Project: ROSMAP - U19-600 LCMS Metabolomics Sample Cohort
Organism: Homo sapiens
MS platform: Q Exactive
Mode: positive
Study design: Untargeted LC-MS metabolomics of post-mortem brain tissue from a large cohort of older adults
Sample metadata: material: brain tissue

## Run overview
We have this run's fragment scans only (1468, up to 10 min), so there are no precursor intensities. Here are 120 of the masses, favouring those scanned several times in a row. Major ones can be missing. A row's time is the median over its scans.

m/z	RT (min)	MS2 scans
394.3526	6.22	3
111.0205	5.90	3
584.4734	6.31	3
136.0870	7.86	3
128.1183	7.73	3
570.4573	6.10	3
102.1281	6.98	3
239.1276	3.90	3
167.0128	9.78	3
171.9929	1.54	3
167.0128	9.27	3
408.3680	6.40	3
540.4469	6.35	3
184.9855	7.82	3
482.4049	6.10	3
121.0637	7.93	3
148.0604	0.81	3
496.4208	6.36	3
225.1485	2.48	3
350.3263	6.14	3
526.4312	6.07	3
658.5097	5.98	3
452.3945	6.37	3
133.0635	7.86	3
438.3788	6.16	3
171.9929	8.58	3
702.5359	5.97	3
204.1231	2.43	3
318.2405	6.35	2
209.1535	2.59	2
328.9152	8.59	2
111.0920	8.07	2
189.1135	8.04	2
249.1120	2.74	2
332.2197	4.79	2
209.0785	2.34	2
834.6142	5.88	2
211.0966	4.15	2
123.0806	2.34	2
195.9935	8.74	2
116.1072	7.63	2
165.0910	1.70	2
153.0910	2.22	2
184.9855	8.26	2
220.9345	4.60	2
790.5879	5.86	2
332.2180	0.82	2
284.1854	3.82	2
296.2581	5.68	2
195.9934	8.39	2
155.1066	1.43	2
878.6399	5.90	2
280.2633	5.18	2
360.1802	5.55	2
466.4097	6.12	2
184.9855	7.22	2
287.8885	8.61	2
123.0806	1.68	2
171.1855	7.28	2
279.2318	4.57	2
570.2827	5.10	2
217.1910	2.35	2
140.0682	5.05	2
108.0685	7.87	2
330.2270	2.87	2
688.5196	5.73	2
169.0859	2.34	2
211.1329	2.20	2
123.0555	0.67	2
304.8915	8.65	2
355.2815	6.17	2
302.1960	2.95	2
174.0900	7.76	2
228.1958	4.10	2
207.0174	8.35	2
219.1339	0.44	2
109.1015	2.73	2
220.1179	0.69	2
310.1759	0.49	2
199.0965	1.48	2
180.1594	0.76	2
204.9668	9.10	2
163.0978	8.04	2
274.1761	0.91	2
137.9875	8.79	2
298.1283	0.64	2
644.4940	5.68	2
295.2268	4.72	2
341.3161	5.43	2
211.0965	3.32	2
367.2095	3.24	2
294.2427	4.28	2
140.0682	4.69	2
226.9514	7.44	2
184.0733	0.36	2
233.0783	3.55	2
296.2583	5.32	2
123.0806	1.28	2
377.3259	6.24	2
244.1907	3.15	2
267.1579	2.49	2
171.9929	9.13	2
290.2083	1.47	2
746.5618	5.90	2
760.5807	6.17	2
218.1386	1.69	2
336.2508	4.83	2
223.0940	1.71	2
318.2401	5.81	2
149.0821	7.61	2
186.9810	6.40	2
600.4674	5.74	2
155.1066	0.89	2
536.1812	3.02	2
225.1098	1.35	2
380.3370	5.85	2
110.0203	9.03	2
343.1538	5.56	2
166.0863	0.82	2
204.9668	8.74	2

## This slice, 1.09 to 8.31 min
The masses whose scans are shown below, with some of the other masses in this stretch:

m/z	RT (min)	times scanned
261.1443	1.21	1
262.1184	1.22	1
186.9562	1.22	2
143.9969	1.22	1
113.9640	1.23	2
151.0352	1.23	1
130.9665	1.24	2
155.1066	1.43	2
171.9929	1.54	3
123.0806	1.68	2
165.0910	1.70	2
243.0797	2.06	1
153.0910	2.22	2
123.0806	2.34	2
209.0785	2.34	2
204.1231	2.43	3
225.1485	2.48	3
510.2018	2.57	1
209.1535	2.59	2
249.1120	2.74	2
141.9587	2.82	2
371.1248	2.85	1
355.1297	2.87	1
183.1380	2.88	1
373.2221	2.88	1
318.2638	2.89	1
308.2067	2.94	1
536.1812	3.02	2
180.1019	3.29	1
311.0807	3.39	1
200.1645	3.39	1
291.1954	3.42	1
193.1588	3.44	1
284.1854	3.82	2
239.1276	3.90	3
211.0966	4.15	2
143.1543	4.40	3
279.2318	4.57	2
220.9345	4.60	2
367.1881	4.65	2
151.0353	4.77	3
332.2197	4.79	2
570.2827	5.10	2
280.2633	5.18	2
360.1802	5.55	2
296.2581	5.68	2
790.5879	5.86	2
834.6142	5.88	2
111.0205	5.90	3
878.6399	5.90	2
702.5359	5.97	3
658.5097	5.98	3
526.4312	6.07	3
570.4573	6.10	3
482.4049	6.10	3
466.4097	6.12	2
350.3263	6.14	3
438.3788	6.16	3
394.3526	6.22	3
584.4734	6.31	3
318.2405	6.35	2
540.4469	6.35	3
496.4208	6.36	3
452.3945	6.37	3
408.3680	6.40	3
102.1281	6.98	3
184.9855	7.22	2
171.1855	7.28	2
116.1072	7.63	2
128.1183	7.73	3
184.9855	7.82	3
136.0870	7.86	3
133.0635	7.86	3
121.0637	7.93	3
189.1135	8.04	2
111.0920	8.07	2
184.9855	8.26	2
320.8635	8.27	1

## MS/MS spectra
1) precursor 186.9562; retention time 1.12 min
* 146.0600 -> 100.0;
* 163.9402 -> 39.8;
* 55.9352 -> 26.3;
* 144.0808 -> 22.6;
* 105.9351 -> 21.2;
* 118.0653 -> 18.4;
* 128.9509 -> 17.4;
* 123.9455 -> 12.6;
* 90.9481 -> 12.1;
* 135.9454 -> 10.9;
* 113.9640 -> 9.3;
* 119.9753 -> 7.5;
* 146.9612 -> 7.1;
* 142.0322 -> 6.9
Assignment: Reads as inorganic or metal-containing ion. Estimated probability 0.80.

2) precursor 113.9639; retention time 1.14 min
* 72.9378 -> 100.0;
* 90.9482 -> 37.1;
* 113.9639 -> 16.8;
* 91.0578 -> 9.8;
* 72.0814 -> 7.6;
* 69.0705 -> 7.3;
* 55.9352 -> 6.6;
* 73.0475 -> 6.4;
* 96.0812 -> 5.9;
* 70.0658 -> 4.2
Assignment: Probably not a sample metabolite as such: iron adduct ion, FeC2H4NO+. Estimated probability 0.97.

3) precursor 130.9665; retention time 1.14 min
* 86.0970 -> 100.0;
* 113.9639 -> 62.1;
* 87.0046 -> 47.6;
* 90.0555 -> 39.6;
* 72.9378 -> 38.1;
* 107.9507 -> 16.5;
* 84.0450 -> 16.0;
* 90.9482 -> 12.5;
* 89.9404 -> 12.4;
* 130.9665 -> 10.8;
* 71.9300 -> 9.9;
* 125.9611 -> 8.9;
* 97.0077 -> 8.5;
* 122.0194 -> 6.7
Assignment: Probably not a sample metabolite as such: iron adduct ion, FeC2H5NO2+. Estimated probability 0.97.

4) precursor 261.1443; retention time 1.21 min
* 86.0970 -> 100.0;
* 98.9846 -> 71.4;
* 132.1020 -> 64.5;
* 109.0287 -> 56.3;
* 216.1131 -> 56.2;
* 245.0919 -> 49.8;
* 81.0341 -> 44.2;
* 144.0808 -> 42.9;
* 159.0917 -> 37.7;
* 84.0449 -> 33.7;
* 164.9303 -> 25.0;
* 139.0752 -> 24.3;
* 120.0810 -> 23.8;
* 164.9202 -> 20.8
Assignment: Likely gamma-Glutamylleucine, CC(C)CC(NC(=O)CCC(N)C(=O)O)C(=O)O or a close isomer (C11H20N2O5, [M+H]+). A better scan would help confirm this. Estimated probability 0.76.
Structure candidates for C11H20N2O5 [M+H]+, most likely first:
  gamma-Glutamylleucine, CC(C)CC(NC(=O)CCC(N)C(=O)O)C(=O)O, p=47%
  gamma-Glu-Ile, CCC(C)C(NC(=O)CCC(N)C(=O)O)C(=O)O, p=12%
  not listed, p=41%

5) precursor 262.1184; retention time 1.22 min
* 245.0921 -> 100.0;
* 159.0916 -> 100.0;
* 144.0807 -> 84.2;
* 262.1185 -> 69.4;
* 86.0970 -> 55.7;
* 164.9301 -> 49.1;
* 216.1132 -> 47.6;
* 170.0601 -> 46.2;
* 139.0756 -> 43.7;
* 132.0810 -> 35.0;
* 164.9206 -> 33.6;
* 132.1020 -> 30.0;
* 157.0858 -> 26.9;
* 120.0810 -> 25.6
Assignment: Fragment formulas: 245.0921 C13H13N2O3+, 159.0916 C10H11N2+. Likely Trp-gly, NC(Cc1c[nH]c2ccccc12)C(=O)NCC(=O)O or a close isomer (C13H15N3O3, [M+H]+). Estimated probability 0.84. Class: Carboxylic acids and derivatives.

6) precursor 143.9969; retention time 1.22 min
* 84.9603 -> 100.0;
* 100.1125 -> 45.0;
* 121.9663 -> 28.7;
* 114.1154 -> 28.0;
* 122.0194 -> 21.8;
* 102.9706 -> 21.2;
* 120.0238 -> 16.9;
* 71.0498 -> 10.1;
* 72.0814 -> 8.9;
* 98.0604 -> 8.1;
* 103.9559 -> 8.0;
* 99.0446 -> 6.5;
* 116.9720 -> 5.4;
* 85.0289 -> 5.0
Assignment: Reads as inorganic or metal-containing ion. A better scan would help confirm this. Estimated probability 0.78.

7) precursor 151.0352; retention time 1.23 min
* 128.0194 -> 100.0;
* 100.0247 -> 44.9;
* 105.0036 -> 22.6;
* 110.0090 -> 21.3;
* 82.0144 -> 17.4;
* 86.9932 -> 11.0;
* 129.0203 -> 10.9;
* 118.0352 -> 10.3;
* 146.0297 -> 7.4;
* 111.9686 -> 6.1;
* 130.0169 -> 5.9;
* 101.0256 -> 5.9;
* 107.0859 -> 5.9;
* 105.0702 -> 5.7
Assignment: Probably not a sample metabolite as such: magnesium adduct ion, MgC5H7N2O2+. Estimated probability 0.79.

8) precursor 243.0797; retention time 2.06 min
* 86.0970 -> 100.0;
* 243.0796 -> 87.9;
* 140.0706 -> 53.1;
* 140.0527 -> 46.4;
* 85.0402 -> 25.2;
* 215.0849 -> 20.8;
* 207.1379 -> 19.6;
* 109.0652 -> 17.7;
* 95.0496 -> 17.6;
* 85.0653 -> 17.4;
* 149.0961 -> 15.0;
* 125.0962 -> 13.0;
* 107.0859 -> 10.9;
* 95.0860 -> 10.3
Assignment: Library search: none. Tentative formulas, best first: C10H15N2O3S+, score 0.78. Top candidate: [M+H]+ of C10H14N2O3S. Under C10H15N2O3S+: peaks explained: 140.0706 C7H10NO2+, 86.0970 C5H12N+. Mass differences fit CO to 215.0849.

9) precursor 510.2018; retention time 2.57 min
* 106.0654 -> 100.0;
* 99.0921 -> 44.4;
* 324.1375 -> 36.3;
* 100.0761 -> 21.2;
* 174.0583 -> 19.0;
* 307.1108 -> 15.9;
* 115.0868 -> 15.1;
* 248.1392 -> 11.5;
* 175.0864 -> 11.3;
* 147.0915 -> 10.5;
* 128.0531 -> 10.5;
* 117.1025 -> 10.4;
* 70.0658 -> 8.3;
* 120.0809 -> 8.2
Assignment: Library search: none. Tentative formulas, best first: C22H32N5O7S+, score 0.12. Small ions: 147.0915 C9H11N2+, 115.0868 C5H11N2O+, 106.0654 C7H8N+, 100.0761 C5H10NO+, 99.0921 C5H11N2+.

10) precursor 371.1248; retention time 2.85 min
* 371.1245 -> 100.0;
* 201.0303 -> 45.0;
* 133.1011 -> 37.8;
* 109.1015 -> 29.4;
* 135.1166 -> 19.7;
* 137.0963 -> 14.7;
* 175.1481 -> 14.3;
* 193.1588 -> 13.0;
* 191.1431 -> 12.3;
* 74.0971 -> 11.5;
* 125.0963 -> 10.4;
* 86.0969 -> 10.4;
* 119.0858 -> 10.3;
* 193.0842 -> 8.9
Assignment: Ion C14H24N2NaO6S+, likely [M+Na]+ of C14H24N2O6S; structure open. Another ion of the same compound would help confirm this. Estimated probability 0.83.

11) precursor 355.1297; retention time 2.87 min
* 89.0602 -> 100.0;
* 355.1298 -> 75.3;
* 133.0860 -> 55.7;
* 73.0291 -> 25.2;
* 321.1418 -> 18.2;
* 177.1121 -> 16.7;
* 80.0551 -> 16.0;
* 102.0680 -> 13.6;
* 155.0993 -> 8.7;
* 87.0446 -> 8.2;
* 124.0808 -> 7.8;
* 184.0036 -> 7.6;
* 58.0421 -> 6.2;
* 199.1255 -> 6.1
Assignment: Ion C14H24N2NaO5S+, likely [M+Na]+ of C14H24N2O5S; structure open. Estimated probability 0.84. Class: Carboxylic acids and derivatives. Another ion of the same compound would help confirm this.

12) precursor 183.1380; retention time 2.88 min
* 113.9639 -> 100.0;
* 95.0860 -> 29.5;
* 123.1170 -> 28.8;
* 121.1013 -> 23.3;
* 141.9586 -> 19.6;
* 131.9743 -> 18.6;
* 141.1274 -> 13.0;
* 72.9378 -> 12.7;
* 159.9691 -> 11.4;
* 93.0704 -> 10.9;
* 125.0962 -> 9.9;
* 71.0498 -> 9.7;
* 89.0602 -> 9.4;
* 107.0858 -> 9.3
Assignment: Fragments: 123.1170 C9H15+, 121.1013 C9H13+, 95.0860 C7H11+. Ion C11H19O2+, likely [M+H]+ of C11H18O2; structure open. Some main peaks are unassigned, so the spectrum may be mixed.

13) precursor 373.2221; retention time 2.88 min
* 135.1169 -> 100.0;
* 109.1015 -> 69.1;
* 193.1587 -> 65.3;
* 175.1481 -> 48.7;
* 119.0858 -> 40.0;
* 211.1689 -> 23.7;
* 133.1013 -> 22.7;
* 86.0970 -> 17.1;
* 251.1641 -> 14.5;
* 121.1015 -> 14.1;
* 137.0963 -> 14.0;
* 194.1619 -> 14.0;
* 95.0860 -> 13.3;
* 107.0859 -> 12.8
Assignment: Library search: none. No confident formula. Mass differences fit C6H10O5 to 211.1689, C6H12O6 to 193.1587. Small ions: 135.1169 C10H15+, 133.1013 C10H13+, 119.0858 C9H11+, 109.1015 C8H13+, 86.0970 C5H12N+.

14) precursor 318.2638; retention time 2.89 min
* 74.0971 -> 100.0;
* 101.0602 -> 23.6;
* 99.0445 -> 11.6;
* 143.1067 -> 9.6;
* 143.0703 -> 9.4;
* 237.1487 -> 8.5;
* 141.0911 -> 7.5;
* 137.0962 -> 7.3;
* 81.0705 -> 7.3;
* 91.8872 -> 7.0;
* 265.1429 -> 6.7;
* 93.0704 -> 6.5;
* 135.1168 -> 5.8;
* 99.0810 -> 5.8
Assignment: Assigned product ions: 101.0602 C5H9O2+, 99.0445 C5H7O2+, 74.0971 C4H12N+. Tentative composition C17H36NO4+. Estimated probability 0.53.

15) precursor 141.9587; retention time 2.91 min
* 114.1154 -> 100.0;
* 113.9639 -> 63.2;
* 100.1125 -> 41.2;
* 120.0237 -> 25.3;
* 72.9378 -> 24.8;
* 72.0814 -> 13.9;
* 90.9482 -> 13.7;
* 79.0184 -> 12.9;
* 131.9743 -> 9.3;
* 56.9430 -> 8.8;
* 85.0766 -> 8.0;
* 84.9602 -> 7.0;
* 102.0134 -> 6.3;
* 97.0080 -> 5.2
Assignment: Probably not a sample metabolite as such: iron adduct ion, FeC3H4NO2+. Estimated probability 0.97.

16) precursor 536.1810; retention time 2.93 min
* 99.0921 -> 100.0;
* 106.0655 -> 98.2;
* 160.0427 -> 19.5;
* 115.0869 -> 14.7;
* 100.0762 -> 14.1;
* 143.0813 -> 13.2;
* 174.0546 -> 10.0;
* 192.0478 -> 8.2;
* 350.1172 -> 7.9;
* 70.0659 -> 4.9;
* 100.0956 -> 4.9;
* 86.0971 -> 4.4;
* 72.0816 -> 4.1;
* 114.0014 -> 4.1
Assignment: Fragments: 106.0655 C7H8N+, 99.0921 C5H11N2+. [M+H]+ of C23H29N5O8S; a weak lead is CCN(CCNC(=O)NC(C(=O)NC1C(=O)N2C1SC(C)(C)C2C(=O)O)c1ccccc1)C(=O)C(=O)O or something close to it. Estimated probability 0.53.

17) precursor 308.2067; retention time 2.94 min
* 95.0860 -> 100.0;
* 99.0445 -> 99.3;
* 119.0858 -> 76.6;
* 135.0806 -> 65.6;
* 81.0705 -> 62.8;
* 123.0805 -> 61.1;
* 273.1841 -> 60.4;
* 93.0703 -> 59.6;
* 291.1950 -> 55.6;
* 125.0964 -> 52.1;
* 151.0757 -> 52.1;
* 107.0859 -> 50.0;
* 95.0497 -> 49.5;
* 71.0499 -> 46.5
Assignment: Tentative composition C14H30NO6+. Estimated probability 0.55.

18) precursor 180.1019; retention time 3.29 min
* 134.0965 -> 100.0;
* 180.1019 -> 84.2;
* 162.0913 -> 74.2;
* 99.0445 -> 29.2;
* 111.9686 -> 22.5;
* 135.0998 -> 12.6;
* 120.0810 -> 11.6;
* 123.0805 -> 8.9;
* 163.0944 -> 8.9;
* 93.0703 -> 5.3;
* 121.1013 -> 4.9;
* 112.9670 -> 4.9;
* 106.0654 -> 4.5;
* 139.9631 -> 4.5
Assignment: Peaks explained: 162.0913 C10H12NO+, 134.0965 C9H12N+, 120.0810 C8H10N+, 99.0445 C5H7O2+. Ion C10H14NO2+, likely [M+H]+ of C10H13NO2; structure open. Estimated probability 0.95.

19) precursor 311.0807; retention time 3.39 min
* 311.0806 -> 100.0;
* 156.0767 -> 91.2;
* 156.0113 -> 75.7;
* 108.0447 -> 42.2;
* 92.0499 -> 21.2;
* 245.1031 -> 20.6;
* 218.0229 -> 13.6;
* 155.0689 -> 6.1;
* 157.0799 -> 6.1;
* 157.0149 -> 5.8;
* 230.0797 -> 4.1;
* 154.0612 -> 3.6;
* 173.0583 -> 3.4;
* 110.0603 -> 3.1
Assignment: Assigned product ions: 156.0767 C6H10N3O2+, 156.0113 C6H6NO2S+, 108.0447 C6H6NO+, 92.0499 C6H6N+. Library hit: Sulfadimethoxine; C12H14N4O4S; [M+H]+; COc1cc(NS(=O)(=O)c2ccc(N)cc2)nc(OC)n1. The spectrum does not separate it from Sulfadoxine (COc1ncnc(NS(=O)(=O)c2ccc(N)cc2)c1OC).

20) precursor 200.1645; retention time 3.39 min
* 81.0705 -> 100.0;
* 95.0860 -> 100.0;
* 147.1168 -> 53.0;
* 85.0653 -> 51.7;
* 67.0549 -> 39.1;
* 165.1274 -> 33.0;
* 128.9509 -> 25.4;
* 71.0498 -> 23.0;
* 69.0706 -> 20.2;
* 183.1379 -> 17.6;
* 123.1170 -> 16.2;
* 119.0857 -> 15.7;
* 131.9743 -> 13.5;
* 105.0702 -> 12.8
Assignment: Ion formula C11H22NO2+; adduct and structure open. Estimated probability 0.96.

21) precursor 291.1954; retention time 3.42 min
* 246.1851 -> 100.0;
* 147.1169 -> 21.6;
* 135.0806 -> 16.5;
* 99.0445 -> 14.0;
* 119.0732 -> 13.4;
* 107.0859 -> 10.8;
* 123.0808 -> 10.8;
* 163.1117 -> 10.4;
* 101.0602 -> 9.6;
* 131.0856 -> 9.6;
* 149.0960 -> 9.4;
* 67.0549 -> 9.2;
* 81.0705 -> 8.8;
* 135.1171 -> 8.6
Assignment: Fragment formulas: 147.1169 C11H15+, 135.0806 C9H11O+. Ion formula C18H27O3+; adduct and structure open. Some main peaks are unassigned, so the spectrum may be mixed.

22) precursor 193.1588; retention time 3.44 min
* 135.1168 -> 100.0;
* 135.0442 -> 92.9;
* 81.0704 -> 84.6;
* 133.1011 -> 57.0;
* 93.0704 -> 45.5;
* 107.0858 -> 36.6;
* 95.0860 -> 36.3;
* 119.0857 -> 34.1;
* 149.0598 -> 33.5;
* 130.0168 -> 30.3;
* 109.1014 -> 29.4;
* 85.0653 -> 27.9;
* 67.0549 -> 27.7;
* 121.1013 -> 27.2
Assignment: Fragments: 135.1168 C10H15+, 133.1011 C10H13+, 81.0704 C6H9+. Ion formula C13H21O+; adduct and structure open. Estimated probability 1.00.
Structure candidates for C13H20O [M+H]+, most likely first:
  Ionone, CC(=O)C=CC1C(C)=CCCC1(C)C, p=15%
  not listed, p=85%

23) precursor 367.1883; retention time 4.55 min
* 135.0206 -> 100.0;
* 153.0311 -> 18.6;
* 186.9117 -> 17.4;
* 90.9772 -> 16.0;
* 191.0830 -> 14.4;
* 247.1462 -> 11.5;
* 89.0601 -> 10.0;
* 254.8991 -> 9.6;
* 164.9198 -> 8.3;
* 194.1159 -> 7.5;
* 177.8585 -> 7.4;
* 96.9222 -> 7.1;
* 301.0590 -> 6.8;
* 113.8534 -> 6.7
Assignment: Tentative composition C18H32KO5+. Another ion of the same compound would help confirm this. Estimated probability 0.68.

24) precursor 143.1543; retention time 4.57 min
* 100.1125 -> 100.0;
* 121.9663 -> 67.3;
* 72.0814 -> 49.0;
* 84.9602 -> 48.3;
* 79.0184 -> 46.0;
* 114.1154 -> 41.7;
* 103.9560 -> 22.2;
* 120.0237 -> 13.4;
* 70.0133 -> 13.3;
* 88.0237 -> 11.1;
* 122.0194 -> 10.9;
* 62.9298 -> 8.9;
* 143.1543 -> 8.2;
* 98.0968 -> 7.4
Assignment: Peaks explained: 100.1125 C6H14N+, 98.0968 C6H12N+, 72.0814 C4H10N+. Ion C8H19N2+, likely [M+H]+ of C8H18N2; structure open. Some main peaks are unassigned, so the spectrum may be mixed.

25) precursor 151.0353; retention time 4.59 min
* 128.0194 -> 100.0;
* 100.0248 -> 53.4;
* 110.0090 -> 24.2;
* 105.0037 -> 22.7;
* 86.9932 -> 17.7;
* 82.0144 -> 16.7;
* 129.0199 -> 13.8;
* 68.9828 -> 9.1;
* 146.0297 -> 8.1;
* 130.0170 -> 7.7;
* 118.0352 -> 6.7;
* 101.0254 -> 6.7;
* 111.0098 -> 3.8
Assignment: Probably not a sample metabolite as such: magnesium adduct ion, MgC5H7N2O2+. Estimated probability 0.79.

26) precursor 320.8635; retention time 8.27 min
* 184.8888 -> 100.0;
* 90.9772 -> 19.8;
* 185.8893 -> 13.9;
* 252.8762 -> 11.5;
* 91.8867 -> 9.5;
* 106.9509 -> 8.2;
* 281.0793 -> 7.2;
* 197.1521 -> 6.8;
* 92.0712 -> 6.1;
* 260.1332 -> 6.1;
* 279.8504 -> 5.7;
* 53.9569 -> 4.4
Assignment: Reads as inorganic or metal-containing ion. Estimated probability 0.80.

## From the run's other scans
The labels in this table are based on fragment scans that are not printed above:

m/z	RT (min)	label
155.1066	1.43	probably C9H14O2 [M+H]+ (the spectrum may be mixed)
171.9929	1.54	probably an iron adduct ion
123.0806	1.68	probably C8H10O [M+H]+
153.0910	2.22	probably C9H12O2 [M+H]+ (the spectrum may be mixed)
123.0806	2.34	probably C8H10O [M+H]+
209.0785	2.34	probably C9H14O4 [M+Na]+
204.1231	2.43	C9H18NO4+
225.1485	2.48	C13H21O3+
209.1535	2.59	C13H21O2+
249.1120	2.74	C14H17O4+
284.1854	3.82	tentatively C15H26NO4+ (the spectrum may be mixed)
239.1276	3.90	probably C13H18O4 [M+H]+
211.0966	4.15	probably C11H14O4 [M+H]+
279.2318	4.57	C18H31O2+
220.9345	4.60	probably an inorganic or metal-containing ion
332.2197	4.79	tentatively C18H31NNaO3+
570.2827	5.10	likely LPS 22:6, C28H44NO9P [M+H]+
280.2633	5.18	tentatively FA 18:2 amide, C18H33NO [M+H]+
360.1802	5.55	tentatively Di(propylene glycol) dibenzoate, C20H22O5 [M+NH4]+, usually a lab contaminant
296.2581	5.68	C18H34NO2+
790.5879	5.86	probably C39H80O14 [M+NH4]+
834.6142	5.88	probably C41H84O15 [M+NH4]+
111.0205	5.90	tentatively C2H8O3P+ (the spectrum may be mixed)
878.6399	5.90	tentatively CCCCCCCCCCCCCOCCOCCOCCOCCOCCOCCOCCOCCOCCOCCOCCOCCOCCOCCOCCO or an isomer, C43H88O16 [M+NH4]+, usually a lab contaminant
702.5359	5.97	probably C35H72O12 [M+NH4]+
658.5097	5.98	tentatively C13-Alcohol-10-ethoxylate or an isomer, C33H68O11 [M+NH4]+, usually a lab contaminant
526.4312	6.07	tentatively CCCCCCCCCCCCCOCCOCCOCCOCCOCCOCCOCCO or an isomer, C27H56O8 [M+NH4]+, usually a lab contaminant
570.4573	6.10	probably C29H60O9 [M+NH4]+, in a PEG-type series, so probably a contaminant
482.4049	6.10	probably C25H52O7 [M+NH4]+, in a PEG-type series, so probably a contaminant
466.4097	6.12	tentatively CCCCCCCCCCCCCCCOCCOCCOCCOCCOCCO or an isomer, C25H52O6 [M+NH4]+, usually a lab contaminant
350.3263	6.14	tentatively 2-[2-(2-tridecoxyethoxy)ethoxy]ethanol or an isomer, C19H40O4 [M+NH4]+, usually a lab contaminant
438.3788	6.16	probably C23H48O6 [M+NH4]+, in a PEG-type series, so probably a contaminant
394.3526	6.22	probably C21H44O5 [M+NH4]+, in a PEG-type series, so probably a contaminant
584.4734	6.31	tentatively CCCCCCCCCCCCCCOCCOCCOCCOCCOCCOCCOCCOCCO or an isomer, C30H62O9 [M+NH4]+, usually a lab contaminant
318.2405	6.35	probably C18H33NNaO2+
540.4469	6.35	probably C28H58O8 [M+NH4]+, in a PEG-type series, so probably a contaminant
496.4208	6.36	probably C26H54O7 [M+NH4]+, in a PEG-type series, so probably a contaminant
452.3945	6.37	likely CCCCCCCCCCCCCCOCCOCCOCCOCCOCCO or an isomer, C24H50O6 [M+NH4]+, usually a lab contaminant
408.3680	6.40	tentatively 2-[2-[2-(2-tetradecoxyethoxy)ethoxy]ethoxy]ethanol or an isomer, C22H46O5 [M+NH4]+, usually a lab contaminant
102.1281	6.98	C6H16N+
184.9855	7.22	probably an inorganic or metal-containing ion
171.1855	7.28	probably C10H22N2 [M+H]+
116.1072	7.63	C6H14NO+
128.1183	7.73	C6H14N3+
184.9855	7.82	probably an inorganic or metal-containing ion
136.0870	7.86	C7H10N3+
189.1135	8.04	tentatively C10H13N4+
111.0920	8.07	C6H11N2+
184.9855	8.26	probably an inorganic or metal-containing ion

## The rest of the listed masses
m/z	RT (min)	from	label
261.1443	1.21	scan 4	likely gamma-Glutamylleucine or an isomer, C11H20N2O5 [M+H]+
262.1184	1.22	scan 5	likely Trp-gly or an isomer, C13H15N3O3 [M+H]+
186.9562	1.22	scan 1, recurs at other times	probably an inorganic or metal-containing ion (perhaps background, or a peak's tail)
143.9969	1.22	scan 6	probably an inorganic or metal-containing ion
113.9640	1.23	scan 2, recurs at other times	probably an iron adduct ion (perhaps background, or a peak's tail)
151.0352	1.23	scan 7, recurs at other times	probably a magnesium adduct ion (perhaps background, or a peak's tail)
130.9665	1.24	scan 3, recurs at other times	probably an iron adduct ion (perhaps background, or a peak's tail)
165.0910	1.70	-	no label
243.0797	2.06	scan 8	no label
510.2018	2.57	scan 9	no label
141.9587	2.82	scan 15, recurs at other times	probably an iron adduct ion (perhaps background, or a peak's tail)
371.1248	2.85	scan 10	probably C14H24N2O6S [M+Na]+
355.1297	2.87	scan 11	probably C14H24N2O5S [M+Na]+
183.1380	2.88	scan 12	probably C11H18O2 [M+H]+ (the spectrum may be mixed)
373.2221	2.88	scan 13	no label
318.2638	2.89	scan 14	tentatively C17H36NO4+
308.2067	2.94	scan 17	tentatively C14H30NO6+
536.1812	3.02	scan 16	tentatively CCN(CCNC(=O)NC(C(=O)NC1C(=O)N2C1SC(C)(C)C2C(=O)O)c1ccccc1)C(=O)C(=O)O or an isomer, C23H29N5O8S [M+H]+
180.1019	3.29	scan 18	probably C10H13NO2 [M+H]+
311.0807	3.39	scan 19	putatively Sulfadimethoxine or an isomer, C12H14N4O4S [M+H]+, often an added standard
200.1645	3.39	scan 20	C11H22NO2+
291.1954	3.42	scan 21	probably C18H27O3+ (the spectrum may be mixed)
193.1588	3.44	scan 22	C13H21O+
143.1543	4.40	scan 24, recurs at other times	probably C8H18N2 [M+H]+ (the spectrum may be mixed) (perhaps background, or a peak's tail)
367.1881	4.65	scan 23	tentatively C18H32KO5+
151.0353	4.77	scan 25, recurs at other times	probably a magnesium adduct ion (perhaps background, or a peak's tail)
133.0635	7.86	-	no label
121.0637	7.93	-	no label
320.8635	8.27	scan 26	probably an inorganic or metal-containing ion